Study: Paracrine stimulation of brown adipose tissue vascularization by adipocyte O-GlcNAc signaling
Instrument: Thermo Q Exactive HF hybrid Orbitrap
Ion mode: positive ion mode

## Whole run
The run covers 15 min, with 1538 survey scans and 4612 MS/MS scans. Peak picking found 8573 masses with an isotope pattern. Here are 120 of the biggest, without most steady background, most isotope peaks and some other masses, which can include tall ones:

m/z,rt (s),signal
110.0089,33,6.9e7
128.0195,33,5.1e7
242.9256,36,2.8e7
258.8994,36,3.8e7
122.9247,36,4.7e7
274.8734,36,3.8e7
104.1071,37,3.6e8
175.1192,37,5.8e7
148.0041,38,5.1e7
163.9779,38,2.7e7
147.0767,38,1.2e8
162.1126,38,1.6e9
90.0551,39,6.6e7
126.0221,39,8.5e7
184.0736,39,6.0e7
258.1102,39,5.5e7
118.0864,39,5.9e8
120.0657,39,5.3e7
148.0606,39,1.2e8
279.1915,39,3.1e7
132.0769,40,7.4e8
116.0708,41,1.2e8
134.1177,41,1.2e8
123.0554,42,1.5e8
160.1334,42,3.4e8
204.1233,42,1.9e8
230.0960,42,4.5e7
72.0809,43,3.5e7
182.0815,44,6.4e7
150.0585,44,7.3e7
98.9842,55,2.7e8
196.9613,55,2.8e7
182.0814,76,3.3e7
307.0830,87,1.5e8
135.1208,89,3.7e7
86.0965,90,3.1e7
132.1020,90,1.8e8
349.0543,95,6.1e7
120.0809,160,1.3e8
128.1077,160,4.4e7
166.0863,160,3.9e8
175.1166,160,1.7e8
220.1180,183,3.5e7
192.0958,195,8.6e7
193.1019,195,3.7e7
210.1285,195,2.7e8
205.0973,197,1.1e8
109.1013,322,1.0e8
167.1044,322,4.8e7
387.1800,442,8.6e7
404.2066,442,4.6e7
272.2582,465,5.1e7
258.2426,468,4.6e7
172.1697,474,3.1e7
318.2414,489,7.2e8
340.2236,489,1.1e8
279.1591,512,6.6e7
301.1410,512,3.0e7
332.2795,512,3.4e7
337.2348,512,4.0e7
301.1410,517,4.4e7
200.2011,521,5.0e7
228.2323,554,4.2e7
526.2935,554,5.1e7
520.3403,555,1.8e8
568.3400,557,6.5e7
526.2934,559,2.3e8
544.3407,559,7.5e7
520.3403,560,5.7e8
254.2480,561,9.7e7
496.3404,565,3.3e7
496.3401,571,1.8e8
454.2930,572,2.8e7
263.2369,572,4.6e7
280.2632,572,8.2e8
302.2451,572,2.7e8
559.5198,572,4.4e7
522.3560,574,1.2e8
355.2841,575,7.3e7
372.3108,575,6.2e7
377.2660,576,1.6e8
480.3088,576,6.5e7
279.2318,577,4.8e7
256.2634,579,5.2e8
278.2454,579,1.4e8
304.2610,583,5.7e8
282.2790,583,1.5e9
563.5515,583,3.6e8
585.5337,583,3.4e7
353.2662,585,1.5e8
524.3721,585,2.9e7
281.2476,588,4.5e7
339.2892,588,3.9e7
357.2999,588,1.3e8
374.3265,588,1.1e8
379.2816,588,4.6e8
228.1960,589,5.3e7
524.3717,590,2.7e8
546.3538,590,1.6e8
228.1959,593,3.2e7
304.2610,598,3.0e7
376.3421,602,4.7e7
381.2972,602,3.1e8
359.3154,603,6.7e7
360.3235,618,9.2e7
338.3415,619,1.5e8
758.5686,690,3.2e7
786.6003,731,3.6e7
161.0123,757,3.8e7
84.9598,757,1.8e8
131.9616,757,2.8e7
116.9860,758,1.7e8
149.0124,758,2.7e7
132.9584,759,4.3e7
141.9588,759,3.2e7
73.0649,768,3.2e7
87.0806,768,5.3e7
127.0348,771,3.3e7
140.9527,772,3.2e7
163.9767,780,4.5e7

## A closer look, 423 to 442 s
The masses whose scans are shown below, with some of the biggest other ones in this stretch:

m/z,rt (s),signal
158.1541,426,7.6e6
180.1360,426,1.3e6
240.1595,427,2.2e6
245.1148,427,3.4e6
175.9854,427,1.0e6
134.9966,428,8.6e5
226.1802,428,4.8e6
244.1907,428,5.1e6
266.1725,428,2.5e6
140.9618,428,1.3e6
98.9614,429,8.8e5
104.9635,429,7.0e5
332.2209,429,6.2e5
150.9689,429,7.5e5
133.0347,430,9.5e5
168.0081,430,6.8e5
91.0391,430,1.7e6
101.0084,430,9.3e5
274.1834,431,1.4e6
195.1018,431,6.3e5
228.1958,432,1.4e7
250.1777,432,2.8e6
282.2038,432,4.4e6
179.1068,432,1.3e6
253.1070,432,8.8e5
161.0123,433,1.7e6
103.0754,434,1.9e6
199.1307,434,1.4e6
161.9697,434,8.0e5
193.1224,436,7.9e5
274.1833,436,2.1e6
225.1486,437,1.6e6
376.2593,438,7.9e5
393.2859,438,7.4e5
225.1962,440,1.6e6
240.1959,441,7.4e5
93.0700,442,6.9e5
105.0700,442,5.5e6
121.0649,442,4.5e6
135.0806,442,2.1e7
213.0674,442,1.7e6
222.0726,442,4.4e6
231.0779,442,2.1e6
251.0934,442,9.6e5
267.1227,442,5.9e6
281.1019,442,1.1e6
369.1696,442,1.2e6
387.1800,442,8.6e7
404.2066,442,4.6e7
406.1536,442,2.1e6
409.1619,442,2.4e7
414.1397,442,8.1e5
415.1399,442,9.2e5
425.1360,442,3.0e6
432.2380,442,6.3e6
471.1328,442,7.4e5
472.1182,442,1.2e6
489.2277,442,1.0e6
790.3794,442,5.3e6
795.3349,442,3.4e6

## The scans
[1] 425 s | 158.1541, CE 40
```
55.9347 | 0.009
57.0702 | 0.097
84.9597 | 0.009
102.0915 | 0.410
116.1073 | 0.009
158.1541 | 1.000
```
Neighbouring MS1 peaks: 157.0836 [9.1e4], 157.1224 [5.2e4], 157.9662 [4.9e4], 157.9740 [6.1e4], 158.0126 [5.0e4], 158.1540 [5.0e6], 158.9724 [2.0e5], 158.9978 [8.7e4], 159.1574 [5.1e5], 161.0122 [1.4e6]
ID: C9H20NO+; most likely C9H19NO as [M+H]+. No structure assigned.
Peak formulas, by exact mass:
158.1541 = C9H20NO+ precursor
102.0915 = C5H12NO+
57.0702 = C4H9+

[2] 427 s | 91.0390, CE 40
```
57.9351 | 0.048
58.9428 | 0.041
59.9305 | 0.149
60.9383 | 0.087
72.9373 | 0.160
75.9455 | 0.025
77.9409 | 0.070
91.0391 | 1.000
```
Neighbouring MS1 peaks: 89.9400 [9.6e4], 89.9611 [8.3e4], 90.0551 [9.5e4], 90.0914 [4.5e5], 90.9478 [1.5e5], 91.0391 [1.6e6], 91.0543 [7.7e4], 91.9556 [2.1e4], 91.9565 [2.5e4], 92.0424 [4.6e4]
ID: C3H7O3+; most likely C3H6O3 as [M+H]+. No structure assigned.

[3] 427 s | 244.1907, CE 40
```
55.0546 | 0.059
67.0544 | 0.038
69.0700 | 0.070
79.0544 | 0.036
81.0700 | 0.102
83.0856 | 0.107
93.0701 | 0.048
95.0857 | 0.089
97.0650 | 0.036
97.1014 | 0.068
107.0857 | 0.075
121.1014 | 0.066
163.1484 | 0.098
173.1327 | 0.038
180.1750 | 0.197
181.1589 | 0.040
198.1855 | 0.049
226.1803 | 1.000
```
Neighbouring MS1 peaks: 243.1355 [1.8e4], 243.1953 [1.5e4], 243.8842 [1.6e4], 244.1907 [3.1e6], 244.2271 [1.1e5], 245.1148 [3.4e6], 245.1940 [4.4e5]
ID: C13H26NO3+; most likely C13H25NO3 as [M+H]+. No structure assigned. Likely class: Fatty Acyls.
Structure candidates for C13H25NO3 [M+H]+, most likely first:
13-amino-13-oxotridecanoic acid, NC(=O)CCCCCCCCCCCC(=O)O (in silico), p=21%
none of these, p=79%
Peak formulas, by exact mass:
226.1803 = C13H24NO2+
198.1855 = C12H24NO+
180.1750 = C12H22N+
163.1484 = C12H19+
121.1014 = C9H13+
107.0857 = C8H11+
97.1014 = C7H13+
95.0857 = C7H11+
93.0701 = C7H9+
83.0856 = C6H11+
81.0700 = C6H9+
69.0700 = C5H9+
55.0546 = C4H7+

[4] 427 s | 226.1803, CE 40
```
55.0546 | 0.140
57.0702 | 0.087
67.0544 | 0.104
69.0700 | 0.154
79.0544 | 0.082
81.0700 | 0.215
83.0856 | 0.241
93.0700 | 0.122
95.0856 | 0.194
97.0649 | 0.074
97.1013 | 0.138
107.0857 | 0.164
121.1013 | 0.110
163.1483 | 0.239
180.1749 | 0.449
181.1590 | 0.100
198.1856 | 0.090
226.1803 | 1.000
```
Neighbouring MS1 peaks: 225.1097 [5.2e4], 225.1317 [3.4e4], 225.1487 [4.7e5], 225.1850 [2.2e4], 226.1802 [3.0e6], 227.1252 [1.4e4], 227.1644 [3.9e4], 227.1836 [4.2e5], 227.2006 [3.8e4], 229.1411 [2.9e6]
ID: Comes out with scan 3, and together they fit one molecule, C13H25NO3, as [M+H]+ there and [M+H-H2O]+ here. The ion is then C13H24NO2+.
Peak formulas, by exact mass:
226.1803 = C13H24NO2+ precursor
181.1590 = C12H21O+
180.1749 = C12H22N+
163.1483 = C12H19+
121.1013 = C9H13+
107.0857 = C8H11+
97.1013 = C7H13+
97.0649 = C6H9O+
95.0856 = C7H11+
93.0700 = C7H9+
83.0856 = C6H11+
81.0700 = C6H9+
79.0544 = C6H7+
69.0700 = C5H9+
67.0544 = C5H7+
57.0702 = C4H9+
55.0546 = C4H7+

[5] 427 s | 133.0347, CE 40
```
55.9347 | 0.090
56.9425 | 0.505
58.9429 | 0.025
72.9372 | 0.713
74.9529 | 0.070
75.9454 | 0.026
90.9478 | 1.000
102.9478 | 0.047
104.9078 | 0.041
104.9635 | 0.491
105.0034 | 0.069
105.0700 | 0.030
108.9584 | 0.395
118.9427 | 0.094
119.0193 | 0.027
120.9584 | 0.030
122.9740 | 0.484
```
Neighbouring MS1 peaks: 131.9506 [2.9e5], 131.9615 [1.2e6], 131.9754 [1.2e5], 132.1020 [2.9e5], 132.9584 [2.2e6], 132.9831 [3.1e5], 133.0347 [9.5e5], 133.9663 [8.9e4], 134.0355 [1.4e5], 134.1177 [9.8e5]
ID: Likely inorganic or metal-containing ion. The spectrum may be mixed.

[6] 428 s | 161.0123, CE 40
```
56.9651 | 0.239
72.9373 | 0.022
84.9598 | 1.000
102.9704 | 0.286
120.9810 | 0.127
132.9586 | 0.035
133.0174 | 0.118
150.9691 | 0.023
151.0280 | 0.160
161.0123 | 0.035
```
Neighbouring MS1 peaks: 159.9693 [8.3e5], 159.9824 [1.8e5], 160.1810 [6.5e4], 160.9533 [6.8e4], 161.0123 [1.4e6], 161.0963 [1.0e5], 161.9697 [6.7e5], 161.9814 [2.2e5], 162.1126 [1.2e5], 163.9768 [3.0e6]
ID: Likely calcium adduct ion: CaC4H9O4+.

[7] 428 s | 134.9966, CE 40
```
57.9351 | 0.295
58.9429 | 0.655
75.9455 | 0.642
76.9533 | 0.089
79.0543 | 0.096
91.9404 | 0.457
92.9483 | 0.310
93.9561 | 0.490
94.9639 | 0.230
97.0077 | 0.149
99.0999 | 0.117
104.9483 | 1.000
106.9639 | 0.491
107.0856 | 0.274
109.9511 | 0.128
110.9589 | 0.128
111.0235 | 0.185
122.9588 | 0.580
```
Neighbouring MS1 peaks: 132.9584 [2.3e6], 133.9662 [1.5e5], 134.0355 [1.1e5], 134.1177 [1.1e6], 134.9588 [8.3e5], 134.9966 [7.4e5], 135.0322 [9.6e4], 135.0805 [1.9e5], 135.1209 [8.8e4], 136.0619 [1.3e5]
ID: Likely inorganic or metal-containing ion. The spectrum may be mixed.

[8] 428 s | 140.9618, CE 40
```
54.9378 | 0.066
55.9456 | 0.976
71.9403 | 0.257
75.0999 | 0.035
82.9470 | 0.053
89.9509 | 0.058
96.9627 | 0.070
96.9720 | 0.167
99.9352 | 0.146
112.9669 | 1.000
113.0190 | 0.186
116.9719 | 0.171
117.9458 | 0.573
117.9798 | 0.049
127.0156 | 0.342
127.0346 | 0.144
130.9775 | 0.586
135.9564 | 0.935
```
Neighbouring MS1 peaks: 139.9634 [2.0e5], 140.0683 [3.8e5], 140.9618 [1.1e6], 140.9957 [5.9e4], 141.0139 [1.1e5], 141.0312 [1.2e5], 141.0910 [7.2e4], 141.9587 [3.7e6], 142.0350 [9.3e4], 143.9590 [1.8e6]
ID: Likely inorganic or metal-containing ion.

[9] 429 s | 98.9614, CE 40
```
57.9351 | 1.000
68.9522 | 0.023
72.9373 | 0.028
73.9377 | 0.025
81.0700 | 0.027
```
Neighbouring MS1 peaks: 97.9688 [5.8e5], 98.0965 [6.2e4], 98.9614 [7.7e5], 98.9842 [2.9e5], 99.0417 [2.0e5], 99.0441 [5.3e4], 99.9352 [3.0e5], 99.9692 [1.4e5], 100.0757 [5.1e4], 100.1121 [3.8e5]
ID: Likely inorganic or metal-containing ion.

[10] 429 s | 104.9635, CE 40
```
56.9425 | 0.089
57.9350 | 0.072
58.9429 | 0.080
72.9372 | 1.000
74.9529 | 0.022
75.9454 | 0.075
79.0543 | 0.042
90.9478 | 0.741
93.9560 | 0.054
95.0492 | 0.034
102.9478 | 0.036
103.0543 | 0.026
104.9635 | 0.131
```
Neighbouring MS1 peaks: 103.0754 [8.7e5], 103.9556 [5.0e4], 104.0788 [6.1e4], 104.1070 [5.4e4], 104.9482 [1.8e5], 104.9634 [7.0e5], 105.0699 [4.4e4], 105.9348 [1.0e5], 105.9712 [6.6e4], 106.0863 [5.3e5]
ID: Likely inorganic or metal-containing ion.

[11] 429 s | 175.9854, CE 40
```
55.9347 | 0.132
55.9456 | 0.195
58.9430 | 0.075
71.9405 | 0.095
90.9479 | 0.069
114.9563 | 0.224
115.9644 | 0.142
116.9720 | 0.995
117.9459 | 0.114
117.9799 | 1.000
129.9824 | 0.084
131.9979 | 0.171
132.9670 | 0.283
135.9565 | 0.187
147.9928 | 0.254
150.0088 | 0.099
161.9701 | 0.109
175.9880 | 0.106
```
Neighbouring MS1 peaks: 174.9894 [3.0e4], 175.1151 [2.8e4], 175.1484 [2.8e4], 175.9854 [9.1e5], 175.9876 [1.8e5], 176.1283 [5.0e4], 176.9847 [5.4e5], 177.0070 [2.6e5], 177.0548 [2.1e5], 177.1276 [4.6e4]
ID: Likely inorganic or metal-containing ion.

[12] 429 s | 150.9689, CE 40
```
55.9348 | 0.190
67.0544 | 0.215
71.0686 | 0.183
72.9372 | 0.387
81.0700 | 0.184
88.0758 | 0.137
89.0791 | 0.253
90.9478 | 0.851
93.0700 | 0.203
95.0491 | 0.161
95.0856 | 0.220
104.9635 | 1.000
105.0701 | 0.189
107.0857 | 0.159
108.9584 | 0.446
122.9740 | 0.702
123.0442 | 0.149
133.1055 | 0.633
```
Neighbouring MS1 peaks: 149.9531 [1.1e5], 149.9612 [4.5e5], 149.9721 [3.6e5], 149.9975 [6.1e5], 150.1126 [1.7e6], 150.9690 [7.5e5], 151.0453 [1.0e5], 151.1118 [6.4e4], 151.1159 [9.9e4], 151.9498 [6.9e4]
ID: Mass differences fit CO to 122.9740, C2H2O to 108.9584, CH2O2 to 104.9635, C2H4O2 to 90.9478.

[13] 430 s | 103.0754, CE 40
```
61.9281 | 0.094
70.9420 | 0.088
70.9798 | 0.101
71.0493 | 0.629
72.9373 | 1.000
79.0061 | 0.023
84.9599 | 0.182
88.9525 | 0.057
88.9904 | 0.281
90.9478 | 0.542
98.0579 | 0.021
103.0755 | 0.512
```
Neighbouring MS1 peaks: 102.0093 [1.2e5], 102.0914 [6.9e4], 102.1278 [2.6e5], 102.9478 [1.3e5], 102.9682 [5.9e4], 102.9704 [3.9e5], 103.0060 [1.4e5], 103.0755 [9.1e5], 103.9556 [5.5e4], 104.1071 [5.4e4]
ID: C5H11O2+; most likely C5H10O2 as [M+H]+. No structure assigned. Some main peaks are unassigned, so the spectrum may be mixed.

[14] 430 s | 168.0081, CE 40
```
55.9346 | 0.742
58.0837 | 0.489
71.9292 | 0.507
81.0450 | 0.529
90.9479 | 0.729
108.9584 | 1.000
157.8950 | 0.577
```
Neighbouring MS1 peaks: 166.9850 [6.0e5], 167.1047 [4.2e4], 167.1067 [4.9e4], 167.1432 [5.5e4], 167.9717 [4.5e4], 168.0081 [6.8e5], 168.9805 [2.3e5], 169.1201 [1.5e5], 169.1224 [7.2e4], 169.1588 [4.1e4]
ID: Likely inorganic or metal-containing ion.

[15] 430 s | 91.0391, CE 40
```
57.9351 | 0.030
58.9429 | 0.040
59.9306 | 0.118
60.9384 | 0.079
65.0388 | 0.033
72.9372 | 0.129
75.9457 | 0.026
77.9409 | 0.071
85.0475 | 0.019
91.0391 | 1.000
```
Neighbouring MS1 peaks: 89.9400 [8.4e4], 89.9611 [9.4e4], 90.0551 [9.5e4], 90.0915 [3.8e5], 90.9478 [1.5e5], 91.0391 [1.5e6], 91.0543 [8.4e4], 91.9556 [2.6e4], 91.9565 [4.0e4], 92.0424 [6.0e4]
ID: C3H7O3+; most likely C3H6O3 as [M+H]+. No structure assigned.

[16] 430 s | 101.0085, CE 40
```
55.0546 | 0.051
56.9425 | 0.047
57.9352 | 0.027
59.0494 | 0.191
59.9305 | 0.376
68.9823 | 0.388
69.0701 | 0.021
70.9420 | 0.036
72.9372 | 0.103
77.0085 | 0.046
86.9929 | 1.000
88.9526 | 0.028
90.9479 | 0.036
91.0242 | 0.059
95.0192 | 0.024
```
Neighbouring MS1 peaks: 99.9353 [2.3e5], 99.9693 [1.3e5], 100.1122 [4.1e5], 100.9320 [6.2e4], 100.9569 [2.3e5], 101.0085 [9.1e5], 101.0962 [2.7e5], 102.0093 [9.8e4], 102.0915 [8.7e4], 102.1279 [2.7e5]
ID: Likely magnesium adduct ion: MgC2H5O3+.

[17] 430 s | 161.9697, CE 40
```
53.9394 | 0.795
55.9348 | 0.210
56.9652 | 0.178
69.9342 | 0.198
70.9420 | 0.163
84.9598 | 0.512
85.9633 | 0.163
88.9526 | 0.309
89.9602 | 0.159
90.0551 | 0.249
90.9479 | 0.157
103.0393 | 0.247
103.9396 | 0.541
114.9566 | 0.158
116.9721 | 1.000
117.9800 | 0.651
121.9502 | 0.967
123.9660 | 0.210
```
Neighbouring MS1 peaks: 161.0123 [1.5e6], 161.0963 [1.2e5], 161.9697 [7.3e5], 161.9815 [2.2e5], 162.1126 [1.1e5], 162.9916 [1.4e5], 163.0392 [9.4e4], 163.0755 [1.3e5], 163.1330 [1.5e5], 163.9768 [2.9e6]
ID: Likely inorganic or metal-containing ion.

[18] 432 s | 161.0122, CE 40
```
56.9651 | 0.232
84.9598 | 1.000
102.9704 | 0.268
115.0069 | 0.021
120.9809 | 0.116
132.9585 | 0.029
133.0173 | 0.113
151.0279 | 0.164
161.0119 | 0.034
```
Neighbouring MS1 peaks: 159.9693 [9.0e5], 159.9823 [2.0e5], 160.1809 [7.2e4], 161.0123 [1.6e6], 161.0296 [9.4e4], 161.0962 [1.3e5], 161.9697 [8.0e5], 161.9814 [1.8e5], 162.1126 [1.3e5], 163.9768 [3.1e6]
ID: Likely calcium adduct ion: CaC4H9O4+.

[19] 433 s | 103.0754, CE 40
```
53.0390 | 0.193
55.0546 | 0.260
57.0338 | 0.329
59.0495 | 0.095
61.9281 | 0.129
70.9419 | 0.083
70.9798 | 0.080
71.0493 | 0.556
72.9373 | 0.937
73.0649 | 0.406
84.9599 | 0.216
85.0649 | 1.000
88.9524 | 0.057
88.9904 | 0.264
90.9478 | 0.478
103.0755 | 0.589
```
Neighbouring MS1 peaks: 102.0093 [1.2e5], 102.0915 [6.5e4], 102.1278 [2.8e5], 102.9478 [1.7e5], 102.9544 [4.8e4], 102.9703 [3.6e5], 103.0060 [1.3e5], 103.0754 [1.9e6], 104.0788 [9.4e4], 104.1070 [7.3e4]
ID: The ion is C5H11O2+.
Peak formulas, by exact mass:
103.0755 = C5H11O2+ precursor
85.0649 = C5H9O+
73.0649 = C4H9O+
71.0493 = C4H7O+
59.0495 = C3H7O+
57.0338 = C3H5O+
55.0546 = C4H7+
53.0390 = C4H5+

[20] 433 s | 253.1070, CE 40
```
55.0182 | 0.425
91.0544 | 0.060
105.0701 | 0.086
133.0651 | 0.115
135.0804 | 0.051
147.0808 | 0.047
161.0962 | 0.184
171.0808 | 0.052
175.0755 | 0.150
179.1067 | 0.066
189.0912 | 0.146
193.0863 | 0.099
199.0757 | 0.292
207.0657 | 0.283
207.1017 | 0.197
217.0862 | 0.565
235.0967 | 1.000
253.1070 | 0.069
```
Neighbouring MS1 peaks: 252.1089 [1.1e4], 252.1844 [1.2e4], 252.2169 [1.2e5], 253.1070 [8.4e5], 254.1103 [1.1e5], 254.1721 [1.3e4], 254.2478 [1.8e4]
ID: C13H17O5+; most likely C13H16O5 as [M+H]+. No structure assigned.
Peak formulas, by exact mass:
253.1070 = C13H17O5+ precursor
235.0967 = C13H15O4+
217.0862 = C13H13O3+
207.1017 = C12H15O3+
207.0657 = C11H11O4+
199.0757 = C13H11O2+
193.0863 = C11H13O3+
189.0912 = C12H13O2+
179.1067 = C11H15O2+
175.0755 = C11H11O2+
171.0808 = C12H11O+
161.0962 = C11H13O+
147.0808 = C10H11O+
135.0804 = C9H11O+
133.0651 = C9H9O+
105.0701 = C8H9+
91.0544 = C7H7+
55.0182 = C3H3O+

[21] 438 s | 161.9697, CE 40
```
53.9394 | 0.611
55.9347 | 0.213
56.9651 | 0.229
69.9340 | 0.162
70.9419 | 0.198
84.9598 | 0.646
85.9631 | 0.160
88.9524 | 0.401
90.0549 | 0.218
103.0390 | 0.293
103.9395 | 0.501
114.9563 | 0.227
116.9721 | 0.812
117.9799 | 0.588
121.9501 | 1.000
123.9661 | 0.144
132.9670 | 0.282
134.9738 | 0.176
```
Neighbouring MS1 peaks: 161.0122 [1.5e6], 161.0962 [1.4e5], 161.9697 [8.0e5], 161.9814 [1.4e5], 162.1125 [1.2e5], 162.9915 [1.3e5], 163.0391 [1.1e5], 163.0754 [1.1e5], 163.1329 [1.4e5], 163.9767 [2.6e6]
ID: Likely inorganic or metal-containing ion.

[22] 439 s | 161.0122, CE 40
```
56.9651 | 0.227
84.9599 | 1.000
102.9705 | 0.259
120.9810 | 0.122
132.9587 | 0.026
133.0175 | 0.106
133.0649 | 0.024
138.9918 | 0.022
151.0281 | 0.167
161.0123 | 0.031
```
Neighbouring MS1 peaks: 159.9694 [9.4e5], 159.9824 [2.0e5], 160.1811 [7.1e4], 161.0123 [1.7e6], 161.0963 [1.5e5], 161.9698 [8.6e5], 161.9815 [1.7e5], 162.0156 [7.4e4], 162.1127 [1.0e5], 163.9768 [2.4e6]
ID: Likely calcium adduct ion: CaC4H9O4+.

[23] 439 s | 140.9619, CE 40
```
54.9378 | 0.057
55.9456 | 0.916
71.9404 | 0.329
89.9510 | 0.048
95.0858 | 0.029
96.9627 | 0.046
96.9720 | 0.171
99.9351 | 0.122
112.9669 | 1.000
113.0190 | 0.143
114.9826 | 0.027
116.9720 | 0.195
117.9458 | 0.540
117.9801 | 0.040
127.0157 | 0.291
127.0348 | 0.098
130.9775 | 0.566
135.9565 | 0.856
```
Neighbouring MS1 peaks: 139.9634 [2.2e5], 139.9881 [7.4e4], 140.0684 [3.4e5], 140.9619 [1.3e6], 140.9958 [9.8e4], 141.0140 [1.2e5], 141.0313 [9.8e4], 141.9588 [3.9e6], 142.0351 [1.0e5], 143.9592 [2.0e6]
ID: Likely inorganic or metal-containing ion.

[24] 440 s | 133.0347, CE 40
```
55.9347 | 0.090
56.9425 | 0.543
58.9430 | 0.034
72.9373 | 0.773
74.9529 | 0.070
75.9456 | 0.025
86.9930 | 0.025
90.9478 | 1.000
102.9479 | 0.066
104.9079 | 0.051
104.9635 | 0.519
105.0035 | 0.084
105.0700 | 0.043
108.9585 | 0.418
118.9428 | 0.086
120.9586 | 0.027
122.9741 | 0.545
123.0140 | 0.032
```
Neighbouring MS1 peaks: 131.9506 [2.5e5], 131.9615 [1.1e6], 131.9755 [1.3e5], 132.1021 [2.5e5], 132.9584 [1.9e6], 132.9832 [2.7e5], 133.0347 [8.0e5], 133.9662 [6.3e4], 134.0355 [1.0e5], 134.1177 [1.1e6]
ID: Likely inorganic or metal-containing ion. The spectrum may be mixed.

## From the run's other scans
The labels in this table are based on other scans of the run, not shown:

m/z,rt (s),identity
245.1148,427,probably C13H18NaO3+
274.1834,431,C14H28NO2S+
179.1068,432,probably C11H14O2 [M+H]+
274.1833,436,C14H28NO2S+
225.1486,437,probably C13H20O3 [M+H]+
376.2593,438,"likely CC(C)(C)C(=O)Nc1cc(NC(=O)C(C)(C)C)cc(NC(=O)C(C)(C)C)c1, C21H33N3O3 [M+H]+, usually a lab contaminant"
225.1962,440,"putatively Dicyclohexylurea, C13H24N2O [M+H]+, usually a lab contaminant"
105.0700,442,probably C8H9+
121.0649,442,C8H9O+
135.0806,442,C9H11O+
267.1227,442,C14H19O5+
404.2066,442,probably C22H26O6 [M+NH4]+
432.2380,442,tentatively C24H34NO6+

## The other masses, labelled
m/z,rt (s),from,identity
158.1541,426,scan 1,probably C9H19NO [M+H]+
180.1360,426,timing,probably [M+Na]+ of the molecule that gives 158.1541 (C9H19NO)
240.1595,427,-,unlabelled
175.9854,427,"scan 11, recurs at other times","probably an inorganic or metal-containing ion (perhaps background, or a peak's tail)"
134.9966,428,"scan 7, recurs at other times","probably an inorganic or metal-containing ion (perhaps background, or a peak's tail)"
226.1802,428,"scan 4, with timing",probably [M+H-H2O]+ of the molecule that gives 244.1907 (C13H25NO3)
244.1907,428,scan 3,probably C13H25NO3 [M+H]+
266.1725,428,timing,probably [M+Na]+ of the molecule that gives 244.1907 (C13H25NO3)
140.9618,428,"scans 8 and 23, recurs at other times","probably an inorganic or metal-containing ion (perhaps background, or a peak's tail)"
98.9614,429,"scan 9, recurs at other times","probably an inorganic or metal-containing ion (perhaps background, or a peak's tail)"
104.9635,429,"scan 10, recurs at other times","probably an inorganic or metal-containing ion (perhaps background, or a peak's tail)"
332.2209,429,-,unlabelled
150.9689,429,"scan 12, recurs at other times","unlabelled (perhaps background, or a peak's tail)"
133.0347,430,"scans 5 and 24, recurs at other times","probably an inorganic or metal-containing ion (perhaps background, or a peak's tail)"
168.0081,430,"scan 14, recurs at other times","probably an inorganic or metal-containing ion (perhaps background, or a peak's tail)"
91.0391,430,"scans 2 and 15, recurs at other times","probably C3H6O3 [M+H]+ (perhaps background, or a peak's tail)"
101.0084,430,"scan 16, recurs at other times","probably a magnesium adduct ion (perhaps background, or a peak's tail)"
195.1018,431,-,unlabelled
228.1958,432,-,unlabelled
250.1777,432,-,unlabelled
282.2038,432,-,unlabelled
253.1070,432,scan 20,probably C13H16O5 [M+H]+
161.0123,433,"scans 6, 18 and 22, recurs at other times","probably a calcium adduct ion (perhaps background, or a peak's tail)"
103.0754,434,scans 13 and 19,probably C5H10O2 [M+H]+ (the spectrum may be mixed)
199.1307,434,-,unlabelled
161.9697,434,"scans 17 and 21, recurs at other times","probably an inorganic or metal-containing ion (perhaps background, or a peak's tail)"
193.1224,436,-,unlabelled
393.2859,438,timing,"probably [M+NH4]+ of the molecule that gives 376.2593 (C21H33N3O3), usually a lab contaminant"
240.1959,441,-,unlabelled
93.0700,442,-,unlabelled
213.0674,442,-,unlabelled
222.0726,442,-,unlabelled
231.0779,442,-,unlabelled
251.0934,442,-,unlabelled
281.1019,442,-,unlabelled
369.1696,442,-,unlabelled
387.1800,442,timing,probably [M+H]+ of the molecule that gives 404.2066 (C22H26O6)
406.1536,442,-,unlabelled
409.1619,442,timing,probably [M+Na]+ of the molecule that gives 404.2066 (C22H26O6)
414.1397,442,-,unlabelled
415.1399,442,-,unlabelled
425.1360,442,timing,probably [M+K]+ of the molecule that gives 404.2066 (C22H26O6)
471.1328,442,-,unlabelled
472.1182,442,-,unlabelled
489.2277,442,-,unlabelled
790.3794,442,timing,probably [2M+NH4]+ of the molecule that gives 404.2066 (C22H26O6)
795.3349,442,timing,probably [2M+Na]+ of the molecule that gives 404.2066 (C22H26O6)

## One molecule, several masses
- At 426 s, 2 masses probably come from one molecule, C9H19NO: 158.1541 [M+H]+ and 180.1360 [M+Na]+.
- At 428 s, 3 masses probably come from one molecule, C13H25NO3: 244.1907 [M+H]+, 266.1725 [M+Na]+ and 226.1802 [M+H-H2O]+.
- At 438 s, 2 masses probably come from one molecule, likely CC(C)(C)C(=O)Nc1cc(NC(=O)C(C)(C)C)cc(NC(=O)C(C)(C)C)c1 (C21H33N3O3), usually a lab contaminant: 376.2593 [M+H]+ and 393.2859 [M+NH4]+.
- At 442 s, 6 masses probably come from one molecule, C22H26O6: 404.2066 [M+NH4]+, 387.1800 [M+H]+, 409.1619 [M+Na]+, 425.1360 [M+K]+, 795.3349 [2M+Na]+ and 790.3794 [2M+NH4]+.